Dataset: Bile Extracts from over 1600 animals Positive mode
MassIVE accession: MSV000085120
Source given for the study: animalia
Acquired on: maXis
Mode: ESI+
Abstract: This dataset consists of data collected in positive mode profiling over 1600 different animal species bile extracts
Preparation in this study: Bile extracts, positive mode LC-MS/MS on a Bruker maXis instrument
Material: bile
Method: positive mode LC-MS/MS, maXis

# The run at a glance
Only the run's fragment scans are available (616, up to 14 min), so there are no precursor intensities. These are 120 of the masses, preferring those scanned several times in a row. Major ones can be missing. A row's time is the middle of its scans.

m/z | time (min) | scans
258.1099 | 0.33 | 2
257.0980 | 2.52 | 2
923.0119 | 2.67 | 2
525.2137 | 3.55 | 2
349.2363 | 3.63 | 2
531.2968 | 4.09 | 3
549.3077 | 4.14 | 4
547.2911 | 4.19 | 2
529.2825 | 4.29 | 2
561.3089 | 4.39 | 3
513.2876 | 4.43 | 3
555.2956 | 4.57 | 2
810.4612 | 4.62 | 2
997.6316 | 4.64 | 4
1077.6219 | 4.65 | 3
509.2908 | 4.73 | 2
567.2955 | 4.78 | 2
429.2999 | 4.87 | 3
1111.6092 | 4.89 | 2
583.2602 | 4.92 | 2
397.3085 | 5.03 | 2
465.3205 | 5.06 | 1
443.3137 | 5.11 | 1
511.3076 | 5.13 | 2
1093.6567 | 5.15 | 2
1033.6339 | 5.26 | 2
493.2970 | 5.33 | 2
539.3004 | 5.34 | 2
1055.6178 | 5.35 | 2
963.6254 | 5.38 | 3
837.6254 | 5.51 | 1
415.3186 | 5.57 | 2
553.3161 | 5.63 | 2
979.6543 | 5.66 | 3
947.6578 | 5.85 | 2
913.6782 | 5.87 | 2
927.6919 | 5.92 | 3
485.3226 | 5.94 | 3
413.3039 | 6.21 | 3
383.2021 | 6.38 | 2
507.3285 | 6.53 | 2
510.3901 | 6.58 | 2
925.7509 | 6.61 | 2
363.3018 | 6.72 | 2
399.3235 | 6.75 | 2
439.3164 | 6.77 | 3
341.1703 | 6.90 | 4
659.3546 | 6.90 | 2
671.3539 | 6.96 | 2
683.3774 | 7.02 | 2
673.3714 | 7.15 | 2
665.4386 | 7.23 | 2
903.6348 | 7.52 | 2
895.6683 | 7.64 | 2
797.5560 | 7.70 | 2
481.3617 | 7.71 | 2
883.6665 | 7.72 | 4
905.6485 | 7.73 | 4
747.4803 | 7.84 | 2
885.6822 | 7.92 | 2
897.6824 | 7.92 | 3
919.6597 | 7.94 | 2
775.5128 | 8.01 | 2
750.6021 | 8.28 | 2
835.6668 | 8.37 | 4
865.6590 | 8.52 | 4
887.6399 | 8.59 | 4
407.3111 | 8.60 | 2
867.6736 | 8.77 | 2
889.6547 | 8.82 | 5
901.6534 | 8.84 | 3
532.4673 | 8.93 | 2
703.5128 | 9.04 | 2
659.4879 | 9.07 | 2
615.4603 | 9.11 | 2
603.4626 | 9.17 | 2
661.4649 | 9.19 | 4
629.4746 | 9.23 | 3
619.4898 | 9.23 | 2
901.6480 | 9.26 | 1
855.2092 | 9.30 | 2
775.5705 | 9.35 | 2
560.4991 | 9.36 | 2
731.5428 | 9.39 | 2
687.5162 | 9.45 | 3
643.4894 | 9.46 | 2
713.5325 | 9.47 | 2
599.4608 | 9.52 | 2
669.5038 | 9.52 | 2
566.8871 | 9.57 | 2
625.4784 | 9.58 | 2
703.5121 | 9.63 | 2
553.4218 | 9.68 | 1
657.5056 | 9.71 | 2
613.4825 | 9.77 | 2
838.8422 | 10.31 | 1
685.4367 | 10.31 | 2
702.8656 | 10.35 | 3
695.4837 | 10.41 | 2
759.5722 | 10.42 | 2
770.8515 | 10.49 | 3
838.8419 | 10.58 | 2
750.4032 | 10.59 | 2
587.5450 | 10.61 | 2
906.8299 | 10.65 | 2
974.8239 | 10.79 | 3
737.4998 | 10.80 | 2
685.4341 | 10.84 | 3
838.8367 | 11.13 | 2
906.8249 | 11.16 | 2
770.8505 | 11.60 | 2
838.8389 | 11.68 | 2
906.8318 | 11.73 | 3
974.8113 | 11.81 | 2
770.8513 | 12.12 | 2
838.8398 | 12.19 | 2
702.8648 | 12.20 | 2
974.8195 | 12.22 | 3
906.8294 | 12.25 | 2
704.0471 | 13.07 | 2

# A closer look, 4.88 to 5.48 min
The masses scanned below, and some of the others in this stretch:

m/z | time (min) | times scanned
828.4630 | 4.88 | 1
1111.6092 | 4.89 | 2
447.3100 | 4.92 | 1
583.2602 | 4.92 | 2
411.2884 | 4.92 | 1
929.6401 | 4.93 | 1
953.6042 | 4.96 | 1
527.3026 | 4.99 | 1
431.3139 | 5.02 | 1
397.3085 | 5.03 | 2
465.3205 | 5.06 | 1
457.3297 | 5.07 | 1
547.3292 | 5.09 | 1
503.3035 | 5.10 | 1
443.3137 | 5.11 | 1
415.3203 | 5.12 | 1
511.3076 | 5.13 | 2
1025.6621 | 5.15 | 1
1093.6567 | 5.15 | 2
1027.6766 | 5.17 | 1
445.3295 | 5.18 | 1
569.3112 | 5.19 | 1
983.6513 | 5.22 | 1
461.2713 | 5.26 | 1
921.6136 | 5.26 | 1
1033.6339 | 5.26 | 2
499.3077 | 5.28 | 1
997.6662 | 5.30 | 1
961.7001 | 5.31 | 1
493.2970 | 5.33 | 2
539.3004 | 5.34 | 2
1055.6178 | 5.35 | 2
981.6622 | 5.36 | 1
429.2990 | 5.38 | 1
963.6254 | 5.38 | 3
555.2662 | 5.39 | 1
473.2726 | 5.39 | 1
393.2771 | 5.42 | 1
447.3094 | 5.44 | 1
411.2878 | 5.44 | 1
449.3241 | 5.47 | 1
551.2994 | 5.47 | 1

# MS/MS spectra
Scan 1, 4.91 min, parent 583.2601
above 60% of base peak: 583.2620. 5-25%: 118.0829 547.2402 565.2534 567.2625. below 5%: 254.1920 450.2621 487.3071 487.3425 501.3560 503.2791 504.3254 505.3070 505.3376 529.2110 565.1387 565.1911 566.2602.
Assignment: Precursor loses H2O to 565.2534, 2 H2O to 547.2402.

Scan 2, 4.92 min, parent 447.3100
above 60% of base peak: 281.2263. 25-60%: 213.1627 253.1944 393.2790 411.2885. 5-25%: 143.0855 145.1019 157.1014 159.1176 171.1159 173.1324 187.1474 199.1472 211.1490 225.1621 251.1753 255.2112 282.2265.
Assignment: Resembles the [M+H-H2O]+ spectrum of Anhydroscymnol (CC(CCC1OCC1CO)C1CCC2C3C(O)CC4CC(O)CCC4(C)C3CC(O)C12C, m/z 433.3312); the precursor differs by +O -H2. Ion formula C27H43O5+. Reads as CH2 oxidized to a carbonyl. The formula is firmer than the structure.
Peak formulas, by exact mass: 411.2885 C27H39O3+ loss of 2 H2O; 393.2790 C27H37O2+ loss of 3 H2O; 281.2263 C21H29+; 255.2112 C19H27+; 253.1944 C19H25+; 225.1621 C17H21+; 213.1627 C16H21+; 211.1490 C16H19+; 199.1472 C15H19+; 187.1474 C14H19+; 173.1324 C13H17+; 171.1159 C13H15+; 159.1176 C12H15+; 157.1014 C12H13+; 145.1019 C11H13+; 143.0855 C11H11+

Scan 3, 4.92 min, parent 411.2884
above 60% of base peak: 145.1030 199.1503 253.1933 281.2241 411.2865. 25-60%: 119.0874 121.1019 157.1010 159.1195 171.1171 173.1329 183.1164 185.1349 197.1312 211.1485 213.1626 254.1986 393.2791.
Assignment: Ion formula C27H39O3+; adduct and structure open.
Peak formulas, by exact mass: 411.2865 C27H39O3+ precursor; 393.2791 C27H37O2+ loss of H2O; 281.2241 C21H29+; 253.1933 C19H25+; 213.1626 C16H21+; 211.1485 C16H19+; 197.1312 C15H17+; 183.1164 C14H15+; 173.1329 C13H17+; 171.1171 C13H15+; 157.1010 C12H13+; 121.1019 C9H13+

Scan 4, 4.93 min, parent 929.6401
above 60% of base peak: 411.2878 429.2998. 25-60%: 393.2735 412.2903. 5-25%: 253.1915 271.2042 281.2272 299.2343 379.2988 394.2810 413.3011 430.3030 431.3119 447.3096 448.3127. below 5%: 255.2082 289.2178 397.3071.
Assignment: Tentative composition C54H89O12+. This ion alone may not settle the call.
Peak formulas, by exact mass: 447.3096 C27H43O5+; 431.3119 C27H43O4+; 429.2998 C27H41O4+; 413.3011 C27H41O3+; 411.2878 C27H39O3+; 379.2988 C27H39O+; 299.2343 C21H31O+; 281.2272 C21H29+; 271.2042 C19H27O+; 255.2082 C19H27+

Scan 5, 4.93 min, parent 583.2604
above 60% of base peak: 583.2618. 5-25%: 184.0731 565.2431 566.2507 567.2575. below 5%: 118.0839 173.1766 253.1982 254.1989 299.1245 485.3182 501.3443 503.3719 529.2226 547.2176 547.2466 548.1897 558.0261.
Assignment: By mass alone: 173.1766 C8H21N4+.

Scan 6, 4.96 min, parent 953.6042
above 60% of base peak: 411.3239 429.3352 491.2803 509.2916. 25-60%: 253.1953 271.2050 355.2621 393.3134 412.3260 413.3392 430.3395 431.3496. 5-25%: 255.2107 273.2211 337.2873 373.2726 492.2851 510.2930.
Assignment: Likely glycocholic acid, CC(CCC(=O)NCC(=O)O)C1CCC2C3C(O)CC4CC(O)CCC4(C)C3CC(O)C12C or a close isomer (C26H43NO6, [2M+Na]+). This ion alone may not settle the call.
Peak formulas, by exact mass: 255.2107 C19H27+; 253.1953 C19H25+

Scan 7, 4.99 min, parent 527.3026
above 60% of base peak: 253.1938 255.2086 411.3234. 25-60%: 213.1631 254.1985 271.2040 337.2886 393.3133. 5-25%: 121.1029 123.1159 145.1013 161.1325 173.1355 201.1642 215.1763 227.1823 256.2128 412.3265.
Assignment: Ion formula C28H47O7S+; adduct and structure open. Likely class: Steroids and steroid derivatives.
Peak formulas, by exact mass: 271.2040 C19H27O+; 255.2086 C19H27+; 253.1938 C19H25+; 227.1823 C14H27S+; 213.1631 C16H21+; 201.1642 C15H21+; 173.1355 C10H21S+; 161.1325 C12H17+; 145.1013 C11H13+; 123.1159 C9H15+

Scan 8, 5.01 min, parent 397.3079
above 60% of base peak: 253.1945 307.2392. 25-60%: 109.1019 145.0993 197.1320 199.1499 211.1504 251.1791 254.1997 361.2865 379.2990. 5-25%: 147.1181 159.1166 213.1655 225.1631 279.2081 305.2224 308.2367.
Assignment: Tentative composition C27H41O2+.
Peak formulas, by exact mass: 379.2990 C27H39O+ loss of H2O; 361.2865 C27H37+ loss of 2 H2O; 307.2392 C23H31+ loss of C4H10O2; 279.2081 C21H27+; 253.1945 C19H25+; 251.1791 C19H23+; 225.1631 C17H21+; 213.1655 C16H21+; 197.1320 C15H17+; 159.1166 C12H15+; 147.1181 C11H15+; 109.1019 C8H13+

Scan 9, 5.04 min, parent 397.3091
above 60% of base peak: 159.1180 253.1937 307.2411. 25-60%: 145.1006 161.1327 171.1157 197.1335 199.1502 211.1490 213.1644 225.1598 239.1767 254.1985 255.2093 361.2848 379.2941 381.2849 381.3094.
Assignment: Tentative composition C27H41O2+.
Peak formulas, by exact mass: 307.2411 C23H31+ loss of C4H10O2; 255.2093 C19H27+; 253.1937 C19H25+; 239.1767 C18H23+; 213.1644 C16H21+; 211.1490 C16H19+; 197.1335 C15H17+; 171.1157 C13H15+; 161.1327 C12H17+; 159.1180 C12H15+; 145.1006 C11H13+

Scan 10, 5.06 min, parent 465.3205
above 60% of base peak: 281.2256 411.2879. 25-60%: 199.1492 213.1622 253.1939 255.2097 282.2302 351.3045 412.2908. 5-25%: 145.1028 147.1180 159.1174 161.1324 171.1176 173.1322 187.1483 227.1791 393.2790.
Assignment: C27H45O6+; most likely C27H44O6 as [M+H]+. No structure assigned. Likely class: Steroids and steroid derivatives.
Candidates, with the chance of each: CC(CC=CC(CO)C(=O)O)C1CCC2C3C(O)CC4CC(O)CCC4(C)C3CC(O)C12C as [M+H]+, p=0.26; CC(CC(O)CC(CO)C(=O)O)C1CCC2C3C(O)CC4CC(O)CCC4(C)C3CC(O)C12C as [M+H-H2O]+ (in silico), p=0.03; none of these, p=0.71
Peak formulas, by exact mass: 411.2879 C27H39O3+ loss of 3 H2O; 393.2790 C27H37O2+; 351.3045 C26H39+; 255.2097 C19H27+; 253.1939 C19H25+; 227.1791 C17H23+; 213.1622 C16H21+; 199.1492 C15H19+; 187.1483 C14H19+; 173.1322 C13H17+; 171.1176 C13H15+; 161.1324 C12H17+; 159.1174 C12H15+; 147.1180 C11H15+

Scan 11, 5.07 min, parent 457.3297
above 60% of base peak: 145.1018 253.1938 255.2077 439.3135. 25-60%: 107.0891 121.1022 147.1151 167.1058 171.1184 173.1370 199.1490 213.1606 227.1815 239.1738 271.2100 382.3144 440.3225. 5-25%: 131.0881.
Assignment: Tentative composition C29H45O4+.

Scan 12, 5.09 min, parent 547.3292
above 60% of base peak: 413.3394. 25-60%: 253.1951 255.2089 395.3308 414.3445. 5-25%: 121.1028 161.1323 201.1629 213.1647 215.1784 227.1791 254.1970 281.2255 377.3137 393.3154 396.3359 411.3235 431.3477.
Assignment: C28H51O8S+; most likely C28H50O8S as [M+H]+. No structure assigned. Some main peaks are unassigned, so the spectrum may be mixed.

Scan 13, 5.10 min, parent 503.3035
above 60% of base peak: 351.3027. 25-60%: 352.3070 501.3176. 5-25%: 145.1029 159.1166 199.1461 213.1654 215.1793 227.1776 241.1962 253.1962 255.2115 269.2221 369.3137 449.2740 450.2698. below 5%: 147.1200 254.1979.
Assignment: Ion formula C26H47O7S+; adduct and structure open. A better scan would help confirm this. Some main peaks are unassigned, so the spectrum may be mixed.

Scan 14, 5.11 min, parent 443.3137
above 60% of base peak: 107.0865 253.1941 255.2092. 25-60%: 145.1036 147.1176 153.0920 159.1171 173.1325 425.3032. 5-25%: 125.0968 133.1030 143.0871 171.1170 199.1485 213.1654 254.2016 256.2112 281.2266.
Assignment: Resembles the [M+H-2H2O]+ spectrum of Anhydroscymnol (CC(CCC1OCC1CO)C1CCC2C3C(O)CC4CC(O)CCC4(C)C3CC(O)C12C, m/z 415.3207); the precursor differs by +CO. That gives C28H43O4+. The scaffold is a hypothesis.
Peak formulas, by exact mass: 425.3032 C28H41O3+ loss of H2O; 281.2266 C21H29+; 255.2092 C19H27+; 253.1941 C19H25+; 213.1654 C16H21+; 199.1485 C15H19+; 173.1325 C13H17+; 171.1170 C13H15+; 159.1171 C12H15+; 147.1176 C11H15+; 107.0865 C8H11+

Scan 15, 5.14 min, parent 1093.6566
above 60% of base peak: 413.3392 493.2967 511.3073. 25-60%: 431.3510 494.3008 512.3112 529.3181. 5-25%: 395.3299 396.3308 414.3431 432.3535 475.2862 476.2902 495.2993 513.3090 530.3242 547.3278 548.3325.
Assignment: Appears at about the same time as scan 12, and the two masses fit one molecule, C28H50O8S, as [M+H]+ there and [2M+H]+ here. That would make the ion C56H101O16S2+.
Peak formulas, by exact mass: 413.3392 C28H45O2+

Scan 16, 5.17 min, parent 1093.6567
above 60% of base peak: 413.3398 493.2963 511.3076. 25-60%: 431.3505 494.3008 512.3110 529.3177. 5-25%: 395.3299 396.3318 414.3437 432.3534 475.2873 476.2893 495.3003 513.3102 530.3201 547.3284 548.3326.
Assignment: Comes out with scan 12, and together they fit one molecule, C28H50O8S, as [M+H]+ there and [2M+H]+ here. So this ion is probably C56H101O16S2+.
Peak formulas, by exact mass: 413.3398 C28H45O2+

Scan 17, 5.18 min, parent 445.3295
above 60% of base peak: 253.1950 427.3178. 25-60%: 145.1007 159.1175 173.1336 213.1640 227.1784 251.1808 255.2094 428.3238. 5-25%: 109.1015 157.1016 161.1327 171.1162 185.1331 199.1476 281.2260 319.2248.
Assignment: Ion formula C28H45O4+; adduct and structure open. Likely class: Steroids and steroid derivatives.
Peak formulas, by exact mass: 427.3178 C28H43O3+ loss of H2O; 319.2248 C20H31O3+; 281.2260 C21H29+; 255.2094 C19H27+; 253.1950 C19H25+; 227.1784 C17H23+; 213.1640 C16H21+; 199.1476 C15H19+; 185.1331 C14H17+; 173.1336 C13H17+; 171.1162 C13H15+; 161.1327 C12H17+; 159.1175 C12H15+; 157.1016 C12H13+; 145.1007 C11H13+; 109.1015 C8H13+

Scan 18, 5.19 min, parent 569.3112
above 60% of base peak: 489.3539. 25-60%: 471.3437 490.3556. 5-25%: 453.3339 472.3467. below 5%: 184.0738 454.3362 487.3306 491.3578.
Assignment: C28H50NaO8S+; most likely C28H50O8S as [M+Na]+. No structure assigned. Likely class: Steroids and steroid derivatives.
Peak formulas, by exact mass: 489.3539 C28H50NaO5+ loss of SO3; 471.3437 C28H48NaO4+ loss of H2O4S; 453.3339 C25H50NaO3S+

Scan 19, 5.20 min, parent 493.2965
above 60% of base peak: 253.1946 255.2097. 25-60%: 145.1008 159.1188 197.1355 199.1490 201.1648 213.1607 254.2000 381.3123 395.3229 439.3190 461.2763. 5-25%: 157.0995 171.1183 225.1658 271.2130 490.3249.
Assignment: Tentative composition C28H45O5S+. This ion alone may not settle the call.
Peak formulas, by exact mass: 381.3123 C27H41O+; 255.2097 C19H27+; 253.1946 C19H25+; 225.1658 C14H25S+; 201.1648 C15H21+; 199.1490 C15H19+; 197.1355 C12H21S+; 171.1183 C10H19S+; 159.1188 C9H19S+; 157.0995 C12H13+; 145.1008 C11H13+

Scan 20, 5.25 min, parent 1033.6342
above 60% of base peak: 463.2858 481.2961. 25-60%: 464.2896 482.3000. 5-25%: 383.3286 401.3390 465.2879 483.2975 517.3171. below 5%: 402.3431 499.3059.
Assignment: Tentative composition C54H97O14S2+. Likely class: Steroids and steroid derivatives.
Peak formulas, by exact mass: 401.3390 C27H45O2+; 383.3286 C27H43O+

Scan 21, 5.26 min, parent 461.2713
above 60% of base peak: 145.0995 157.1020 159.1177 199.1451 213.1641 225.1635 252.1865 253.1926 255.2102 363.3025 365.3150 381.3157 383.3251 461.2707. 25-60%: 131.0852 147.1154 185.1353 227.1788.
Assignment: Precursor loses SO3 to 381.3157. Formula candidates: C27H41O4S+ 0.11.

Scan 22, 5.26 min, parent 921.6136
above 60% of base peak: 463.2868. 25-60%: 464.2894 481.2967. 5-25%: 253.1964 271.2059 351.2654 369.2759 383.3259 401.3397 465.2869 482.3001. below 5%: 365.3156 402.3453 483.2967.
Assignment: Ion formula C52H86N2NaO10+; adduct and structure open. A better scan would help confirm this.
Peak formulas, by exact mass: 271.2059 C19H27O+; 253.1964 C19H25+

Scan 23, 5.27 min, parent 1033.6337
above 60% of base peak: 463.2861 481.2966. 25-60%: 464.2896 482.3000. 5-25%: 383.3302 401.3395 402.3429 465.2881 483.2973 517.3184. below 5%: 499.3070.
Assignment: Tentative composition C54H97O14S2+. Likely class: Steroids and steroid derivatives.
Peak formulas, by exact mass: 401.3395 C27H45O2+

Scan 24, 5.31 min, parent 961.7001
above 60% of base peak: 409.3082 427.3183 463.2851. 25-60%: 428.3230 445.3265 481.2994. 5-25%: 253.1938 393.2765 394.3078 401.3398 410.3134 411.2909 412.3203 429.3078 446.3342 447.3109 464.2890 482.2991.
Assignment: Tentative composition C56H97O12+. A better scan would help confirm this.
Peak formulas, by exact mass: 481.2994 C23H45O10+; 447.3109 C27H43O5+; 445.3265 C28H45O4+; 427.3183 C28H43O3+; 409.3082 C28H41O2+; 401.3398 C27H45O2+; 393.2765 C27H37O2+; 253.1938 C19H25+

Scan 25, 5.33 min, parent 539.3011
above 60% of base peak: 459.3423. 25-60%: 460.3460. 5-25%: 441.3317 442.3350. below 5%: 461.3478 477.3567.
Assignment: C27H48NaO7S+; most likely C27H48O7S as [M+Na]+. No structure assigned. Likely class: Steroids and steroid derivatives.
Peak formulas, by exact mass: 459.3423 C27H48NaO4+ loss of SO3; 441.3317 C27H46NaO3+ loss of H2O4S

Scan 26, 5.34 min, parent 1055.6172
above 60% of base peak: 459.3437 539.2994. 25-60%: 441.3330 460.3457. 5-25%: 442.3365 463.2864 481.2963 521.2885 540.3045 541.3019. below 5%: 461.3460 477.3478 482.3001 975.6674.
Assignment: Comes out with scan 25, and together they fit one molecule, C27H48O7S, as [M+Na]+ there and [2M+Na]+ here. So this ion is probably C54H96NaO14S2+.

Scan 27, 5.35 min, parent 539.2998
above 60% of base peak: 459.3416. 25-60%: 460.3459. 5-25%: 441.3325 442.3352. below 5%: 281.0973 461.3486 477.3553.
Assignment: C27H48NaO7S+; most likely C27H48O7S as [M+Na]+. No structure assigned. Likely class: Steroids and steroid derivatives.
Peak formulas, by exact mass: 459.3416 C27H48NaO4+ loss of SO3; 441.3325 C27H46NaO3+ loss of H2O4S

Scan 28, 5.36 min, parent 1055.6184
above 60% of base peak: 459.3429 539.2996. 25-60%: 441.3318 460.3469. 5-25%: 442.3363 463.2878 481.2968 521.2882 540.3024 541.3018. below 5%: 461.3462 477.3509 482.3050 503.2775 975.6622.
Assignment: Appears at about the same time as scan 25, and the two masses fit one molecule, C27H48O7S, as [M+Na]+ there and [2M+Na]+ here. That would make the ion C54H96NaO14S2+.
Peak formulas, by exact mass: 975.6622 C54H96NaO11S+ loss of SO3

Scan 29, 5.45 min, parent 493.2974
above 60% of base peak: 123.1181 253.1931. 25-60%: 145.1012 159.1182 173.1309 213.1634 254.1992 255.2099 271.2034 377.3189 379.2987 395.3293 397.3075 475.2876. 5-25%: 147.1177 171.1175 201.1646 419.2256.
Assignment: Precursor loses H2O to 475.2876. By mass alone: 145.1012 C11H13+, 123.1181 C9H15+.

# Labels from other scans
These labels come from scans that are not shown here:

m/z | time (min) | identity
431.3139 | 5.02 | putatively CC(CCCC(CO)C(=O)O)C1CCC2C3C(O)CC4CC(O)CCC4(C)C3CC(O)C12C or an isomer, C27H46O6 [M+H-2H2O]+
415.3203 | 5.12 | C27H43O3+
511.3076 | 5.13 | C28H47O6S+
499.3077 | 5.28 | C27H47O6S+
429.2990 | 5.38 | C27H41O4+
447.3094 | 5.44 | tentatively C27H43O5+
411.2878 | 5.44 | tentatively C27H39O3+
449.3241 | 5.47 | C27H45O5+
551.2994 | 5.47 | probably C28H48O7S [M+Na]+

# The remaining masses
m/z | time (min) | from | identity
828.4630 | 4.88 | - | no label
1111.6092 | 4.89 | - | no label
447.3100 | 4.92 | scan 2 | C27H43O5+
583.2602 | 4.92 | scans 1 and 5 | no label
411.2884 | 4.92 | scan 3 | C27H39O3+
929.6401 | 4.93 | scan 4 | tentatively C54H89O12+
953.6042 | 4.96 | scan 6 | likely glycocholic acid or an isomer, C26H43NO6 [2M+Na]+
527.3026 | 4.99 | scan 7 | C28H47O7S+
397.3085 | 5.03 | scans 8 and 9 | tentatively C27H41O2+
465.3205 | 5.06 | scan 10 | probably C27H44O6 [M+H]+
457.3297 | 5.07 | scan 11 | tentatively C29H45O4+
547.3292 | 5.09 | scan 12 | probably C28H50O8S [M+H]+ (the spectrum may be mixed)
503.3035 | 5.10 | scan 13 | probably C26H47O7S+ (the spectrum may be mixed)
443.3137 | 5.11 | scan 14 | C28H43O4+
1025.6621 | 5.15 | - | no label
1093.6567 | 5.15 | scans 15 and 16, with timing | probably [2M+H]+ of the molecule that gives 547.3292 (C28H50O8S)
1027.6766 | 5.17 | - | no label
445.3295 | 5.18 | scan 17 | C28H45O4+
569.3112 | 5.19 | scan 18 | probably C28H50O8S [M+Na]+
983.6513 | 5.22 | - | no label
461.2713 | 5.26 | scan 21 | no label
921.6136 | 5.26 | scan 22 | probably C52H86N2NaO10+
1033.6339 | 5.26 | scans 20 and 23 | tentatively C54H97O14S2+
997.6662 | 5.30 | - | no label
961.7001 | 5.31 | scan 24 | tentatively C56H97O12+
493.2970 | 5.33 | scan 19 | tentatively C28H45O5S+
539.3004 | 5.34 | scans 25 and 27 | probably C27H48O7S [M+Na]+
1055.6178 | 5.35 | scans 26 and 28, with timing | probably [2M+Na]+ of the molecule that gives 539.3004 (C27H48O7S)
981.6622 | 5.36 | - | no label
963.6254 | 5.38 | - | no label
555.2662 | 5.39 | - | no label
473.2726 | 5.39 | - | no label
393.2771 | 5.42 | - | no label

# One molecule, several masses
- At 5.09 min, 2 masses probably come from one molecule, C28H50O8S: 547.3292 [M+H]+ and 1093.6567 [2M+H]+.
- At 5.34 min, 2 masses probably come from one molecule, C27H48O7S: 539.3004 [M+Na]+ and 1055.6178 [2M+Na]+.